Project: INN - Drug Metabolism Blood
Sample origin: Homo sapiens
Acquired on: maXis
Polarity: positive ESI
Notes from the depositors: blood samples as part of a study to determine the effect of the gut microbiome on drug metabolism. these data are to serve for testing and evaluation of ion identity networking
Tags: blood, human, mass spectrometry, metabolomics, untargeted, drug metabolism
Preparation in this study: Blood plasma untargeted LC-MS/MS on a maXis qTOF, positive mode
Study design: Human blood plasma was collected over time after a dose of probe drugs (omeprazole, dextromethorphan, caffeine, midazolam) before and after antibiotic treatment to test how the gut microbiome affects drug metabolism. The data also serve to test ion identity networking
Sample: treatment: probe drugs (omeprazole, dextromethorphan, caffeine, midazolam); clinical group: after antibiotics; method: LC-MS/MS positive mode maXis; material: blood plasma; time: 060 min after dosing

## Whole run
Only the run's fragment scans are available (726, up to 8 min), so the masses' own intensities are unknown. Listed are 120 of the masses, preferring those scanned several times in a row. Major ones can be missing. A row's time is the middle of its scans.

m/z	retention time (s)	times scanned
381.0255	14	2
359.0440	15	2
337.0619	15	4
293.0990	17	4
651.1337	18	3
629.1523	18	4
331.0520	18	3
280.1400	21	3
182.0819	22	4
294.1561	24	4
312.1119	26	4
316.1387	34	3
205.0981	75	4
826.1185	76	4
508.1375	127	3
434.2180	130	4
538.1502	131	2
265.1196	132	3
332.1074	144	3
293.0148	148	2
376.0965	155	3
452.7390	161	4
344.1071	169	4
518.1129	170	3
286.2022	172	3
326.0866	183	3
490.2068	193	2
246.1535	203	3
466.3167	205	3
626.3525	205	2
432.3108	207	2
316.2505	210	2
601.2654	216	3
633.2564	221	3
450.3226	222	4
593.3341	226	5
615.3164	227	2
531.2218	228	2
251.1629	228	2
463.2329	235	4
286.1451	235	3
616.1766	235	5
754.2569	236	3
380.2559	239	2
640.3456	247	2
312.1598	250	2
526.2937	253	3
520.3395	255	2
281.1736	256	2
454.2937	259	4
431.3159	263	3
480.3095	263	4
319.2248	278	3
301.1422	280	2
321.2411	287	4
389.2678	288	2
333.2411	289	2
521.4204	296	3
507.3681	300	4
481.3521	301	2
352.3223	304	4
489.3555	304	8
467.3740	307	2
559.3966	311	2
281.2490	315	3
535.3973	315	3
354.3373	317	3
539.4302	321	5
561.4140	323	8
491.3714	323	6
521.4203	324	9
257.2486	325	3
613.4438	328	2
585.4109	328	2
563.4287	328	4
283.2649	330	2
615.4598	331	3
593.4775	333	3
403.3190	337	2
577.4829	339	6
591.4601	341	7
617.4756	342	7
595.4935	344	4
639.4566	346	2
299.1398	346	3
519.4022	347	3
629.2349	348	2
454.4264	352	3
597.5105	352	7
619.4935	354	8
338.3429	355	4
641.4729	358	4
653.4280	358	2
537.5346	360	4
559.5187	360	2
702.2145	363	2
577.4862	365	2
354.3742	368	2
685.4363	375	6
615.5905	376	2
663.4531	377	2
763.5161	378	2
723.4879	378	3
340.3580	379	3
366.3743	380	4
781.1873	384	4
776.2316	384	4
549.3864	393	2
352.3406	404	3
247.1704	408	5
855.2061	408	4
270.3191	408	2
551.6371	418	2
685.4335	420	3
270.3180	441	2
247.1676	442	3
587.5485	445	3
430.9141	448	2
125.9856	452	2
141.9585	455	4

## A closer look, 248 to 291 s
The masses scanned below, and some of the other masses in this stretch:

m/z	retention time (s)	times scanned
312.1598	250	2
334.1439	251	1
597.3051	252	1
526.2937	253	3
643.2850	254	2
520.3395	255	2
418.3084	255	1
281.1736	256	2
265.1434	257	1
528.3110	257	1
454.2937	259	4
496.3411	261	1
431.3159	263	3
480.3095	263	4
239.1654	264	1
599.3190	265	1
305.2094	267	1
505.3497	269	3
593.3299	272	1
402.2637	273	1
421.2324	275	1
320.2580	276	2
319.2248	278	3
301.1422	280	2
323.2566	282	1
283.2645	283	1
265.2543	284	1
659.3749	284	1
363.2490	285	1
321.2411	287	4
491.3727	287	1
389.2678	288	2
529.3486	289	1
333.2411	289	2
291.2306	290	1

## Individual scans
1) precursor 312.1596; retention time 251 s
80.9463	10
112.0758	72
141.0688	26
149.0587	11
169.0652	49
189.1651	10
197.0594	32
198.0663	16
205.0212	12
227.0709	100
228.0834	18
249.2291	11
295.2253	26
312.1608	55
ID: [M+H]+ of C19H21NO3, probably Piperettine, O=C(C=CC=CC=Cc1ccc2c(c1)OCO2)N1CCCCC1. Estimated probability 0.71.
Assigned peaks: m/z 312.1608 C19H22NO3+ precursor; m/z 227.0709 C14H11O3+ from *C(=O)C=CC=CC=Cc1ccc2c(c1)OCO2; m/z 197.0594 C13H9O2+ loss of C6H13NO; m/z 169.0652 C12H9O+ loss of C7H13NO2; m/z 149.0587 C9H9O2+ from *C=Cc1ccc2c(c1)OCO2; m/z 141.0688 C11H9+ loss of C8H13NO3; m/z 112.0758 C6H10NO+ from *C(=O)N1CCCCC1
Candidates for C19H21NO3 [M+H]+, with the chance of each: 0.71 Piperettine, O=C(C=CC=CC=Cc1ccc2c(c1)OCO2)N1CCCCC1; 0.29 none of these

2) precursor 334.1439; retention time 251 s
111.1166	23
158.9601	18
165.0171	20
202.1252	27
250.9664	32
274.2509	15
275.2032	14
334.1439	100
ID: Appears at about the same time as scan 1, and the two masses fit one molecule, C19H21NO3, as [M+H]+ there and [M+Na]+ here. The ion is then C19H21NNaO3+.

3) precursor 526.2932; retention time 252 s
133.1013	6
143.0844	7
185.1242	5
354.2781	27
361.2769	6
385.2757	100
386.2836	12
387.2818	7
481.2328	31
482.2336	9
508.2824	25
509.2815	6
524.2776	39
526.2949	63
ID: Lipid: LPE 22:6 (C27H44NO7P, [M+H]+).
Assigned peaks: m/z 526.2949 C27H45NO7P+ precursor; m/z 508.2824 C27H43NO6P+ loss of H2O; m/z 481.2328 C25H38O7P+ loss of C2H7N; m/z 386.2836 C21H41NO3P+ loss of C6H4O4; m/z 385.2757 C25H37O3+ loss of C2H8NO4P; m/z 143.0844 C11H11+; m/z 133.1013 C10H13+

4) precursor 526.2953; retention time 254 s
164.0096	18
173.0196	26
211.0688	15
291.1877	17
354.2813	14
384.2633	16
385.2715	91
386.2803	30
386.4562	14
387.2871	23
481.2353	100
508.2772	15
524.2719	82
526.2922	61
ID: A weak lead: LPE 22:6, C27H44NO7P, [M+H]+. This scan alone may not settle the call. Estimated probability 0.53.
Assigned peaks: m/z 526.2922 C27H45NO7P+ precursor; m/z 508.2772 C27H43NO6P+ loss of H2O; m/z 481.2353 C25H38O7P+ loss of C2H7N; m/z 387.2871 C25H39O3+ loss of C2H6NO4P; m/z 386.2803 C21H41NO3P+ loss of C6H4O4; m/z 354.2813 C24H36NO+ loss of C3H9O6P; m/z 173.0196 C3H10O6P+; m/z 164.0096 C4H7NO4P+

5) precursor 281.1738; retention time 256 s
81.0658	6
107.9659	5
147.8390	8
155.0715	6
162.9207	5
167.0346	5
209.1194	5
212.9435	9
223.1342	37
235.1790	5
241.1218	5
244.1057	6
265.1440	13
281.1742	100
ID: Formula candidates: C16H25O4+, score 0.26.

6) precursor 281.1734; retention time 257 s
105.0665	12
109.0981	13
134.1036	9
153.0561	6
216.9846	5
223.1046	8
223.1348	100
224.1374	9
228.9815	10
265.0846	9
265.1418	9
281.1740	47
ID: Best ion formula, uncertain: C14H26NaO4+.

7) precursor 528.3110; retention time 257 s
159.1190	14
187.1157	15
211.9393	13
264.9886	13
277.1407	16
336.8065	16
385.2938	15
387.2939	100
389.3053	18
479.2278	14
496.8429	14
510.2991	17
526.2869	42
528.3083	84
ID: Fragments are those of a lysophosphatidylethanolamine. Mass fits LPE 22:5, C27H46NO7P, as [M+H]+.
Assigned peaks: m/z 528.3083 C27H47NO7P+ precursor; m/z 510.2991 C27H45NO6P+ loss of H2O; m/z 389.3053 C25H41O3+ loss of C2H6NO4P; m/z 277.1407 C16H21O4+

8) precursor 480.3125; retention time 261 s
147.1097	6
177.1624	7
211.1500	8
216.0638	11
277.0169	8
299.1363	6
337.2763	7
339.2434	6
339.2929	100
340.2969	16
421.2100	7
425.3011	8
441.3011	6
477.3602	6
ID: Probably LPE 18:1, C23H46NO7P, as [M+H]+. Estimated probability 0.74.
Assigned peaks: m/z 441.3011 C21H46O7P+ loss of C2HN; m/z 425.3011 C21H46O6P+ loss of C2HNO; m/z 339.2929 C21H39O3+ loss of C2H8NO4P; m/z 337.2763 C21H37O3+; m/z 211.1500 C16H19+; m/z 177.1624 C13H21+

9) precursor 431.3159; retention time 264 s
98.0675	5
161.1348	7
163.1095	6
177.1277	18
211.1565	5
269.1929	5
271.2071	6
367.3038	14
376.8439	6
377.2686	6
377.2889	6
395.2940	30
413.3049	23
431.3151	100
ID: Composition C27H43O4+; not identified further.

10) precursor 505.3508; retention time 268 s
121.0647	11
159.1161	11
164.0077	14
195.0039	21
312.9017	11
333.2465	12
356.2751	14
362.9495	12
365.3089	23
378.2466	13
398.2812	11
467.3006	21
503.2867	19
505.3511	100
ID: Best ion formula, uncertain: C28H50NaO6+. This scan alone may not settle the call.

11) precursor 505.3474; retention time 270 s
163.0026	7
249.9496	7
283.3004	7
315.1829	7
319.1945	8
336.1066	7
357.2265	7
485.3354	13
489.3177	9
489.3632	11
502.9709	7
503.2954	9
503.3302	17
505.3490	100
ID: Best ion formula, uncertain: C28H50NaO6+. This scan alone may not settle the call.

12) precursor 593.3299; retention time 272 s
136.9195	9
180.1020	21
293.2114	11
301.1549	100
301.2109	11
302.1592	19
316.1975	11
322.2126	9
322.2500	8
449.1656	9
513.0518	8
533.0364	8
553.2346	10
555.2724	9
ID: Best ion formula, uncertain: C33H45N4O6+. This scan alone may not settle the call. Estimated probability 0.82.
Assigned peaks: m/z 449.1656 C25H25N2O6+ loss of C8H20N2; m/z 301.2109 C15H29N2O4+; m/z 301.1549 C17H21N2O3+; m/z 293.2114 C18H29O3+; m/z 180.1020 C10H14NO2+

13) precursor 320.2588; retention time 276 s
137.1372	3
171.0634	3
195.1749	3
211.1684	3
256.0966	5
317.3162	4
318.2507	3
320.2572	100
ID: Best ion formula, uncertain: C20H34NO2+. This scan alone may not settle the call.

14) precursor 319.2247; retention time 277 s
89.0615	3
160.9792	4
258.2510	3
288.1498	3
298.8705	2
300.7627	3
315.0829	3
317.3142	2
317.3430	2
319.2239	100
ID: Best ion formula, uncertain: C20H31O3+. This scan alone may not settle the call.

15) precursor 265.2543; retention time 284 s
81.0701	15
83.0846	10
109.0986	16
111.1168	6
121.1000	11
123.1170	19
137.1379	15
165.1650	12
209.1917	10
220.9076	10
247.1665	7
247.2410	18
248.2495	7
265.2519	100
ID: Best ion formula, uncertain: C18H33O+. Estimated probability 0.86.
Assigned peaks: m/z 265.2519 C18H33O+ precursor; m/z 247.2410 C18H31+ loss of H2O; m/z 209.1917 C14H25O+ loss of C4H8; m/z 165.1650 C12H21+ loss of C6H12O; m/z 123.1170 C9H15+ loss of C9H18O; m/z 121.1000 C9H13+ loss of C9H20O; m/z 111.1168 C8H15+ loss of C10H18O; m/z 83.0846 C6H11+ loss of C12H22O; m/z 81.0701 C6H9+ loss of C12H24O

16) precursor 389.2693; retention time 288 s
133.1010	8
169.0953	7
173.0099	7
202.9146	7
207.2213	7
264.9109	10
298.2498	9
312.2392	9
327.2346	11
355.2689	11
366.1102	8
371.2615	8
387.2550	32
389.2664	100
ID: Best ion formula, uncertain: C22H38NaO4+. Another ion of the same compound would help confirm this.

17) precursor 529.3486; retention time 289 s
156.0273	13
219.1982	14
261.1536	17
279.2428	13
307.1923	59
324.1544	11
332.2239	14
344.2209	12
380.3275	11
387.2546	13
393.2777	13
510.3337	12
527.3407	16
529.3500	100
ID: Formula candidates: C27H49N2O8+, score 0.09.

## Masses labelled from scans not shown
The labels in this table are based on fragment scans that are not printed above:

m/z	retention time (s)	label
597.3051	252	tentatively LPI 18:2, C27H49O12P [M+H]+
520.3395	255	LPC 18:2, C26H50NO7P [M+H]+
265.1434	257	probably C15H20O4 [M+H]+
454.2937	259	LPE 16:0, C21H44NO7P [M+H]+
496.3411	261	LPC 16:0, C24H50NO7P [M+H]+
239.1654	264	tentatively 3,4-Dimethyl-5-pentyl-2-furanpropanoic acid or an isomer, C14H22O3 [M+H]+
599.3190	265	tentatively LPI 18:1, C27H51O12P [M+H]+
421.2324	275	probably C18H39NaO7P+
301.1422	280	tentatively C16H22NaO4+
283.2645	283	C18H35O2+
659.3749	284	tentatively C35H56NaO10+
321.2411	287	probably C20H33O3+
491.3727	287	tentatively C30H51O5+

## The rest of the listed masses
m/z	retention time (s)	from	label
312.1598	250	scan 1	likely Piperettine, C19H21NO3 [M+H]+
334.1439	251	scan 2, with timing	probably [M+Na]+ of the molecule that gives 312.1598 (likely Piperettine)
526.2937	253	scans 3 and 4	LPE 22:6, C27H44NO7P [M+H]+
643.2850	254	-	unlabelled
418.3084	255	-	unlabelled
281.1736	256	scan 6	tentatively C14H26NaO4+
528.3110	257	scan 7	LPE 22:5, C27H46NO7P [M+H]+
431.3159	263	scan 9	probably C27H43O4+
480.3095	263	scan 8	likely LPE 18:1, C23H46NO7P [M+H]+
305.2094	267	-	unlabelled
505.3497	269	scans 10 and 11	tentatively C28H50NaO6+
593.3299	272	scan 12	tentatively C33H45N4O6+
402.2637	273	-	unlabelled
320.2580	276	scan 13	tentatively C20H34NO2+
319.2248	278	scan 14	tentatively C20H31O3+
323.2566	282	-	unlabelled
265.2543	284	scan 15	tentatively C18H33O+
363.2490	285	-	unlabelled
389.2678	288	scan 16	tentatively C22H38NaO4+
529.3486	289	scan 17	unlabelled
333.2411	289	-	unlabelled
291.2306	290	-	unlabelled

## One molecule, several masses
- At 250 s, 2 masses probably come from one molecule, likely Piperettine (C19H21NO3): 312.1598 [M+H]+ and 334.1439 [M+Na]+.